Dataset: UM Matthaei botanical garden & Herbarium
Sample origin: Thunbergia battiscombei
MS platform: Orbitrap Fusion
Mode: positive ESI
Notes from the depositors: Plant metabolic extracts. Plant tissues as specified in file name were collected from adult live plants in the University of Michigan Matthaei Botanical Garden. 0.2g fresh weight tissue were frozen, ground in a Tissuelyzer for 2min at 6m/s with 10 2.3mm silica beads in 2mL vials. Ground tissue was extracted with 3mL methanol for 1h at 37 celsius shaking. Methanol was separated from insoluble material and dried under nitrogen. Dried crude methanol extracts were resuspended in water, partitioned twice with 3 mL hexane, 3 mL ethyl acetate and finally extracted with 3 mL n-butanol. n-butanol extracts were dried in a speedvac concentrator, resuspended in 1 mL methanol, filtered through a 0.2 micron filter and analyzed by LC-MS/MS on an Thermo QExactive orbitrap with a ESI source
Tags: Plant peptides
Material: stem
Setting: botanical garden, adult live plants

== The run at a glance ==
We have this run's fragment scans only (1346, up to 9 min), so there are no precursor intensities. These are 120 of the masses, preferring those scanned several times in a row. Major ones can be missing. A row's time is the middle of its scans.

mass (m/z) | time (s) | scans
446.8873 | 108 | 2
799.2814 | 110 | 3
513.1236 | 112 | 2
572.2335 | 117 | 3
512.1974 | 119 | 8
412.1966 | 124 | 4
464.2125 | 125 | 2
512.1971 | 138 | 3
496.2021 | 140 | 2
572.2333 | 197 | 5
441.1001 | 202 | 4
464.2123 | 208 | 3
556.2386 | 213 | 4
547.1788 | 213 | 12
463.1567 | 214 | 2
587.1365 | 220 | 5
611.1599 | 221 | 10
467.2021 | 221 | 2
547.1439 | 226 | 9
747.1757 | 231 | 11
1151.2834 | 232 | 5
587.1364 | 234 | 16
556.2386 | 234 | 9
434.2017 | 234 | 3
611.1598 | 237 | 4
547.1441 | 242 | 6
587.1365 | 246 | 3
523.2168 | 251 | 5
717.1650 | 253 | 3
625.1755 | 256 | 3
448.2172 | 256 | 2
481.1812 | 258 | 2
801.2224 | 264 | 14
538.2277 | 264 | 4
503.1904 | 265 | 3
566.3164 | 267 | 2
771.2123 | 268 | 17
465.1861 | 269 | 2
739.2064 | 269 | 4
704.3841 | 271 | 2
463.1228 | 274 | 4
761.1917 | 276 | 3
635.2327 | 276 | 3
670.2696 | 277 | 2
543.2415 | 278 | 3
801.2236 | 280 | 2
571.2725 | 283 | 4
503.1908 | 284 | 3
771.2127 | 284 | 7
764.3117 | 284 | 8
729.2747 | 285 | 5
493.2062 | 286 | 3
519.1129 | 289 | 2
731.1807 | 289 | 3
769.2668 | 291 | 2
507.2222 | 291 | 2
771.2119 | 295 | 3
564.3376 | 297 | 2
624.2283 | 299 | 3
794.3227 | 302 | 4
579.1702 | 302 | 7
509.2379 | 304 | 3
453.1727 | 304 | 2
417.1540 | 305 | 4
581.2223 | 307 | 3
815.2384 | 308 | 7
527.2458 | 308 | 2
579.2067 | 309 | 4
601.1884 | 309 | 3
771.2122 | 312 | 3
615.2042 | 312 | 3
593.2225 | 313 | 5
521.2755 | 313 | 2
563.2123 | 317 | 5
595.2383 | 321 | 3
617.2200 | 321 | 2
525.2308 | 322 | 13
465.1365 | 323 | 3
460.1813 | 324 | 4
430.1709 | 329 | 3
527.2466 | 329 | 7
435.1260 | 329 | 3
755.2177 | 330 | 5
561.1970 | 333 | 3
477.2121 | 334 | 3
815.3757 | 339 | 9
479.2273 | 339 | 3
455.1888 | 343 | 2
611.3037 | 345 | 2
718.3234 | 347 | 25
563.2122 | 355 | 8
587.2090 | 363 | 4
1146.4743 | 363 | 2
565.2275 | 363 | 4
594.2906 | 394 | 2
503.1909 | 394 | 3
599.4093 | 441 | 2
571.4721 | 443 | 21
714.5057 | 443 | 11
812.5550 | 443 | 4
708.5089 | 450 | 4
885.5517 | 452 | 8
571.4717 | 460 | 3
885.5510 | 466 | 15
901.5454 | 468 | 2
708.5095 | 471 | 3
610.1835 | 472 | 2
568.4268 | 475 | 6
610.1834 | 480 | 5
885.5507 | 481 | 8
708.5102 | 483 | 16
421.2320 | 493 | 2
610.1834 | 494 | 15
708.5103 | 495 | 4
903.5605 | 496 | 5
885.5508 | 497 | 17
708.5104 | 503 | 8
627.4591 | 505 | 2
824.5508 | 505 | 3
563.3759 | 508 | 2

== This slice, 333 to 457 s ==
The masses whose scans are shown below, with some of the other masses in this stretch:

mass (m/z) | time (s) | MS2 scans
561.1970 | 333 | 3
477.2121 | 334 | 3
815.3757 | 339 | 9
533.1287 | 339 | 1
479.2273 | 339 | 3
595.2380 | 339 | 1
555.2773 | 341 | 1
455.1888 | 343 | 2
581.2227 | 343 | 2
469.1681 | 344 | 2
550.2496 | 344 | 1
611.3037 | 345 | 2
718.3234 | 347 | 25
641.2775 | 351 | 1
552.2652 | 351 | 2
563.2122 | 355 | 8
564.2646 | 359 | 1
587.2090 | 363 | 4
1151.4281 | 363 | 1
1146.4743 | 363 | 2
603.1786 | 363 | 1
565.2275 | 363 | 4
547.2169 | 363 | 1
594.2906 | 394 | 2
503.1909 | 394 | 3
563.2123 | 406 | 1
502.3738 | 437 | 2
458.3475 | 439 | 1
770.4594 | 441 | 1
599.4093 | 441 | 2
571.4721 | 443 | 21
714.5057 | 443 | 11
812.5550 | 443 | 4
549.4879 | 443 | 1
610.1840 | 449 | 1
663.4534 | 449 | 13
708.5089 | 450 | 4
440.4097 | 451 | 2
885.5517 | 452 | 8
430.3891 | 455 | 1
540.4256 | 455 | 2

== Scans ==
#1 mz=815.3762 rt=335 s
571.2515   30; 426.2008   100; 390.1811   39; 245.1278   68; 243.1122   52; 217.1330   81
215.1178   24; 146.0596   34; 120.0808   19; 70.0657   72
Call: Peaks explained: 245.1278 C14H17N2O2+, 217.1330 C13H17N2O+, 70.0657 C4H8N+. Best ion formula, uncertain: C46H51N6O8+.

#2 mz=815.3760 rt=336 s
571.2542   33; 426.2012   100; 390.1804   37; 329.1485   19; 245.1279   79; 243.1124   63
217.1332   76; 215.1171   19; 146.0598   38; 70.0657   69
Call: Assigned product ions: 571.2542 C32H35N4O6+, 245.1279 C14H17N2O2+, 243.1124 C14H15N2O2+, 217.1332 C13H17N2O+, 146.0598 C9H8NO+, 70.0657 C4H8N+. Best ion formula, uncertain: C46H51N6O8+.

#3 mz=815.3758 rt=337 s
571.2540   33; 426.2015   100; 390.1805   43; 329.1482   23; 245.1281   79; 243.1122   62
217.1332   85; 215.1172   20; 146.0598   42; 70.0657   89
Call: Fragments: 245.1281 C14H17N2O2+, 243.1122 C14H15N2O2+, 217.1332 C13H17N2O+, 215.1172 C13H15N2O+, 146.0598 C9H8NO+, 70.0657 C4H8N+. Best ion formula, uncertain: C46H51N6O8+.

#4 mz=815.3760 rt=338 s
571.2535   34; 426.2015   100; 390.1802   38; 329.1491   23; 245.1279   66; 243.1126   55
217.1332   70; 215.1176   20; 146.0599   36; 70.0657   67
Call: Fragment formulas: 245.1279 C14H17N2O2+, 243.1126 C14H15N2O2+, 217.1332 C13H17N2O+, 70.0657 C4H8N+. Best ion formula, uncertain: C46H51N6O8+.

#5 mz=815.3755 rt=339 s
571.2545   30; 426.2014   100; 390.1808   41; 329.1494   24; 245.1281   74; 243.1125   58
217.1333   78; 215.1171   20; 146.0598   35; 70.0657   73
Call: Assigned product ions: 245.1281 C14H17N2O2+, 243.1125 C14H15N2O2+, 217.1333 C13H17N2O+, 70.0657 C4H8N+. Best ion formula, uncertain: C46H51N6O8+.

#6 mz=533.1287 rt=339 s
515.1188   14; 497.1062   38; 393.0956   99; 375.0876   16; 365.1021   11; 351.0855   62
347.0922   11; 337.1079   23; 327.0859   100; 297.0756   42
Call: Mass differences fit H2O to 515.1188. Fragments: 375.0876 C22H15O6+, 337.1079 C20H17O5+, 327.0859 C18H15O6+, 297.0756 C17H13O5+. [M+H]+ of C25H24O13; a weak lead is COc1ccc(-c2cc(=O)c3c(O)c(C4OC(COC(=O)CC(=O)O)C(O)C(O)C4O)c(O)cc3o2)cc1 or something close to it. Class: Flavonoids.
Ranked candidates for C25H24O13 [M+H]+:
0.35 COc1ccc(-c2cc(=O)c3c(O)c(C4OC(COC(=O)CC(=O)O)C(O)C(O)C4O)c(O)cc3o2)cc1
0.65 not listed

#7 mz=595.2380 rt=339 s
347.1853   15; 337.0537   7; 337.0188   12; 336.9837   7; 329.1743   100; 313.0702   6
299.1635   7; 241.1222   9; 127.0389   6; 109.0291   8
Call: Assigned ions: 347.1853 C20H27O5+, 337.0188 C14H9O10+, 329.1743 C20H25O4+, 241.1222 C16H17O2+. Likely formula C29H38O13 ([M+H]+, ion C29H39O13+). Class: Prenol lipids.
Ranked candidates for C29H38O13 [M+H]+:
0.11 CC1Cc2c(O)c3c(c(O)c2O1)C1(C)CCC(OC2OC(COC(=O)CC(=O)O)C(O)C(O)C2O)C(C)(C)C1CC3=O (in silico)
0.03 CC1(C)CCCC2(C)c3c(c(OC4OC(COC(=O)CC(=O)O)C(O)C(O)C4O)c(CO)c4c3C(O)OC4=O)CCC12 (in silico)
0.86 not listed

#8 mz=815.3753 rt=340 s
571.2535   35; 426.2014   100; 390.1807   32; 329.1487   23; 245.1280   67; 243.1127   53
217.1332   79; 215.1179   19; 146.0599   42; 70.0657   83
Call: Assigned product ions: 245.1280 C14H17N2O2+, 243.1127 C14H15N2O2+, 217.1332 C13H17N2O+, 70.0657 C4H8N+. Best ion formula, uncertain: C46H51N6O8+.

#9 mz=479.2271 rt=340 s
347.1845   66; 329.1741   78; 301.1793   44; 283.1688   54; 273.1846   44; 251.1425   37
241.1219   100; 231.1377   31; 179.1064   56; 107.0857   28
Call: Fragment formulas: 329.1741 C20H25O4+, 283.1688 C19H23O2+, 241.1219 C16H17O2+, 179.1064 C11H15O2+. Ion formula C25H35O9+; adduct and structure open.

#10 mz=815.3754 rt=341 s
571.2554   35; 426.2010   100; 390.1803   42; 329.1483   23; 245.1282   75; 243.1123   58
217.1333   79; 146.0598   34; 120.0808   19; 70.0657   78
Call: Peaks explained: 245.1282 C14H17N2O2+, 217.1333 C13H17N2O+, 70.0657 C4H8N+. Best ion formula, uncertain: C46H51N6O8+.

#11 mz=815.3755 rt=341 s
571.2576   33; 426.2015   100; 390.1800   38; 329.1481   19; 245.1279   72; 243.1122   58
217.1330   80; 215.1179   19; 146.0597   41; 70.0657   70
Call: Fragments: 245.1279 C14H17N2O2+, 217.1330 C13H17N2O+, 70.0657 C4H8N+. Best ion formula, uncertain: C46H51N6O8+.

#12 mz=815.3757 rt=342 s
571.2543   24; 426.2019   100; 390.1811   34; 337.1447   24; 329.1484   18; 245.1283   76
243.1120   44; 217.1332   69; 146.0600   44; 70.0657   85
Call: Fragments: 426.2019 C23H28N3O5+, 390.1811 C23H24N3O3+, 245.1283 C14H17N2O2+, 217.1332 C13H17N2O+, 146.0600 C9H8NO+, 70.0657 C4H8N+. Best ion formula, uncertain: C46H51N6O8+.

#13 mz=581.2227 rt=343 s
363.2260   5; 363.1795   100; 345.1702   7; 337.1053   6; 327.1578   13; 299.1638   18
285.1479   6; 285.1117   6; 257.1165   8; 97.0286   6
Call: Fragment formulas: 363.1795 C20H27O6+, 299.1638 C19H23O3+. Ion formula C28H37O13+; adduct and structure open.

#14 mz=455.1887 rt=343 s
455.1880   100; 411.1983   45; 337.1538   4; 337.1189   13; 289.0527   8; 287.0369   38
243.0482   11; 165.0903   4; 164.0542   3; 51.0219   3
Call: Assigned ions: 411.1983 C19H32NaO8+, 287.0369 C9H12NaO9+, 243.0482 C8H12NaO7+. Likely formula C20H32O10 ([M+Na]+, ion C20H32NaO10+).

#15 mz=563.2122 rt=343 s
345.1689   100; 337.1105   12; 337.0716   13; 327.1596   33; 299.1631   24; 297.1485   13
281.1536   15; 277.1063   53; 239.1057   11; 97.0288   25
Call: Fragment formulas: 327.1596 C20H23O4+, 297.1485 C19H21O3+, 281.1536 C19H21O2+, 97.0288 C5H5O2+. Likely formula C28H34O12 ([M+H]+, ion C28H35O12+).

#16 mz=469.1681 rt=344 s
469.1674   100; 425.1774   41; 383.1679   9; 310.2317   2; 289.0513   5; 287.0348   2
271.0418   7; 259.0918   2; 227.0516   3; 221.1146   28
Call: Likely formula C20H30O11 ([M+Na]+, ion C20H30NaO11+).

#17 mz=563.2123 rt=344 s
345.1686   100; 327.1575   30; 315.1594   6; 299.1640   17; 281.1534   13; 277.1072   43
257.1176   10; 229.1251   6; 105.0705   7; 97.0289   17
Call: Fragment formulas: 299.1640 C19H23O3+, 277.1072 C15H17O5+, 97.0289 C5H5O2+. Likely formula C28H34O12 ([M+H]+, ion C28H35O12+).

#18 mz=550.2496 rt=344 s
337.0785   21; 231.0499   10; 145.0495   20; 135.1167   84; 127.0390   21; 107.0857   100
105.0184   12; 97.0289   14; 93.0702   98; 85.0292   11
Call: Peaks explained: 145.0495 C6H9O4+, 135.1167 C10H15+, 127.0390 C6H7O3+, 107.0857 C8H11+, 97.0289 C5H5O2+, 93.0702 C7H9+. Likely formula C24H36O13 ([M+NH4]+, ion C24H40NO13+). Class: Prenol lipids.

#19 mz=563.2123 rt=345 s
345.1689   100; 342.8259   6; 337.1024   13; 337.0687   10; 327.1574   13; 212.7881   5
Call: Best ion formula, uncertain: C28H35O12+.

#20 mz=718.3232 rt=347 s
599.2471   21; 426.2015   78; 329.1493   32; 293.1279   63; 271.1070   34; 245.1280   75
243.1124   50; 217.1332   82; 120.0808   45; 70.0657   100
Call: Peaks explained: 426.2015 C23H28N3O5+, 245.1280 C14H17N2O2+, 217.1332 C13H17N2O+, 70.0657 C4H8N+. Likely formula C41H43N5O7 ([M+H]+, ion C41H44N5O7+).

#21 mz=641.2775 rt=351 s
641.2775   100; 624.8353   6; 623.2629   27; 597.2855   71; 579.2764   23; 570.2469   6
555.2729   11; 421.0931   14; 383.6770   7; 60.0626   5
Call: Best ion formula, uncertain: C29H46NaO14+. Another ion of the same compound would help confirm this.

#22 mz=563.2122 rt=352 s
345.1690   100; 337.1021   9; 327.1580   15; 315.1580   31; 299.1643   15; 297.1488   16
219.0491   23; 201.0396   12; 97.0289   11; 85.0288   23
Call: Assigned ions: 345.1690 C20H25O5+, 297.1488 C19H21O3+, 85.0288 C4H5O2+. Likely formula C28H34O12 ([M+H]+, ion C28H35O12+).

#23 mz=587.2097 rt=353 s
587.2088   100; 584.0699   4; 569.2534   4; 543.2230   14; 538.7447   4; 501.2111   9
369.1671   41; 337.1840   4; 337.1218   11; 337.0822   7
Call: Mass differences fit C3H2O3 to 501.2111. Best ion formula, uncertain: C28H36NaO12+.

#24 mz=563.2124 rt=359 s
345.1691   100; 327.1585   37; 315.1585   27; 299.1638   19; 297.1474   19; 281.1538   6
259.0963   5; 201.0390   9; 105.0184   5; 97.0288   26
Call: Peaks explained: 345.1691 C20H25O5+, 327.1585 C20H23O4+, 315.1585 C19H23O4+, 299.1638 C19H23O3+, 201.0390 C8H9O6+, 97.0288 C5H5O2+. Likely formula C28H34O12 ([M+H]+, ion C28H35O12+).

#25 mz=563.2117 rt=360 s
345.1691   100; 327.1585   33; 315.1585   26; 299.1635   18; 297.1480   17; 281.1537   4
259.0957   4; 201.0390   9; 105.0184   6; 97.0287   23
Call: Fragments: 345.1691 C20H25O5+, 327.1585 C20H23O4+, 315.1585 C19H23O4+, 297.1480 C19H21O3+, 201.0390 C8H9O6+, 97.0287 C5H5O2+. Likely formula C28H34O12 ([M+H]+, ion C28H35O12+).

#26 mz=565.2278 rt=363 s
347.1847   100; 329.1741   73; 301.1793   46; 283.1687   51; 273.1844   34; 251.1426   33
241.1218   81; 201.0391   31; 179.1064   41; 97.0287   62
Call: Fragments: 347.1847 C20H27O5+, 329.1741 C20H25O4+, 301.1793 C19H25O3+, 283.1687 C19H23O2+, 241.1218 C16H17O2+, 97.0287 C5H5O2+. Likely formula C28H36O12 ([M+H]+, ion C28H37O12+).

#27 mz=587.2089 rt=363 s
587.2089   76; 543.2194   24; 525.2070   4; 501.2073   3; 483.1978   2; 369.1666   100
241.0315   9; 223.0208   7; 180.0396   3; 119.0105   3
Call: Elutes with scan 26, and together they fit one molecule, C28H36O12, as [M+H]+ there and [M+Na]+ here. That would make the ion C28H36NaO12+.

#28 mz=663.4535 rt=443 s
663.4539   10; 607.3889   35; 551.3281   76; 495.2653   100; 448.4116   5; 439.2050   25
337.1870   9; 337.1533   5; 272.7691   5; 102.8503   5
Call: Assigned product ions: 551.3281 C34H48O4P+, 495.2653 C30H40O4P+. [M+H]+ of C42H63O4P, probably Tris(2,4-di-tert-butylphenyl)phosphate, CC(C)(C)c1ccc(OP(=O)(Oc2ccc(C(C)(C)C)cc2C(C)(C)C)Oc2ccc(C(C)(C)C)cc2C(C)(C)C)c(C(C)(C)C)c1. Class: Organic phosphoric acids and derivatives.
Ranked candidates for C42H63O4P [M+H]+:
0.78 Tris(2,4-di-tert-butylphenyl)phosphate, CC(C)(C)c1ccc(OP(=O)(Oc2ccc(C(C)(C)C)cc2C(C)(C)C)Oc2ccc(C(C)(C)C)cc2C(C)(C)C)c(C(C)(C)C)c1
0.04 tris(3,5-ditert-butylphenyl) phosphate, CC(C)(C)c1cc(OP(=O)(Oc2cc(C(C)(C)C)cc(C(C)(C)C)c2)Oc2cc(C(C)(C)C)cc(C(C)(C)C)c2)cc(C(C)(C)C)c1
0.18 not listed

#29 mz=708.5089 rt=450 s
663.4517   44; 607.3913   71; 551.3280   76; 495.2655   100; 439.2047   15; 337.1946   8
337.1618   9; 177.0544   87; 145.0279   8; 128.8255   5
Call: Mass differences fit C2H7N to 663.4517. Ranked ion formulas (unconfirmed): C46H66N3O3+ 0.40.

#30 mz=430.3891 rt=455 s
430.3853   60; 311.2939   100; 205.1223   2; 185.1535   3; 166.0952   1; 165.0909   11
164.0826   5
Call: Ranked ion formulas (unconfirmed): C25H52NO4+ 0.84. If C25H52NO4+: assigned product ions: 311.2939 C20H39O2+, 165.0909 C10H13O2+.

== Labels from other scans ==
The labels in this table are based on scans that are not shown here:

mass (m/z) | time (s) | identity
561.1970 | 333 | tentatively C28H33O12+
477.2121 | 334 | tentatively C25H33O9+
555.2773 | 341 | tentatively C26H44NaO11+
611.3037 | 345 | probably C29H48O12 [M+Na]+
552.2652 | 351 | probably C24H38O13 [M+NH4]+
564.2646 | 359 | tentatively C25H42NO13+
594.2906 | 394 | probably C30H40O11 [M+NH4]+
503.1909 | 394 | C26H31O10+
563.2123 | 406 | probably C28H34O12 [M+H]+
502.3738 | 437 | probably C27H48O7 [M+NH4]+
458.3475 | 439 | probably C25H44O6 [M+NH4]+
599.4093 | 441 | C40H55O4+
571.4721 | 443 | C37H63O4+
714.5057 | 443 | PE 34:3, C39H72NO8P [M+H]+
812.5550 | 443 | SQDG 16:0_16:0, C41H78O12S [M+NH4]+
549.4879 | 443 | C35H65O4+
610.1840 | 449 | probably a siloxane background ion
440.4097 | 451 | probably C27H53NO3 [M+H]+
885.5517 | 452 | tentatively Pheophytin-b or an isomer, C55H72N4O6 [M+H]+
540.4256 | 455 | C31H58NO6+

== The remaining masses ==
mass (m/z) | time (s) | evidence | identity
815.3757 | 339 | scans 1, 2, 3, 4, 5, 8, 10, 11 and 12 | tentatively C46H51N6O8+
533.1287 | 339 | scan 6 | tentatively COc1ccc(-c2cc(=O)c3c(O)c(C4OC(COC(=O)CC(=O)O)C(O)C(O)C4O)c(O)cc3o2)cc1 or an isomer, C25H24O13 [M+H]+
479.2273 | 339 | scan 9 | C25H35O9+
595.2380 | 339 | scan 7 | probably C29H38O13 [M+H]+
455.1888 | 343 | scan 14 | probably C20H32O10 [M+Na]+
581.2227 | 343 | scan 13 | C28H37O13+
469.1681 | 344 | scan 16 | probably C20H30O11 [M+Na]+
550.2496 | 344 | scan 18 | probably C24H36O13 [M+NH4]+
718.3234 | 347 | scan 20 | probably C41H43N5O7 [M+H]+
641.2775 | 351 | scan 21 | tentatively C29H46NaO14+
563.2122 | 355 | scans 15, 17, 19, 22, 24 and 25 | probably C28H34O12 [M+H]+
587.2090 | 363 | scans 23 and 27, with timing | probably [M+Na]+ of the molecule that gives 565.2275 (C28H36O12)
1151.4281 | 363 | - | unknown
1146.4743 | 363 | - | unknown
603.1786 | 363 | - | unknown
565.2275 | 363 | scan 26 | probably C28H36O12 [M+H]+
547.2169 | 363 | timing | probably [M+H-H2O]+ of the molecule that gives 565.2275 (C28H36O12)
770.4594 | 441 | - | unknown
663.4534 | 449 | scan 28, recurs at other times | likely Tris(2,4-di-tert-butylphenyl)phosphate, C42H63O4P [M+H]+, usually a lab contaminant (perhaps background, or a peak's tail)
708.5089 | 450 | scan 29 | unknown
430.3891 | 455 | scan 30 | unknown

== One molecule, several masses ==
- At 363 s, 3 masses probably come from one molecule, C28H36O12: 565.2275 [M+H]+, 587.2090 [M+Na]+ and 547.2169 [M+H-H2O]+.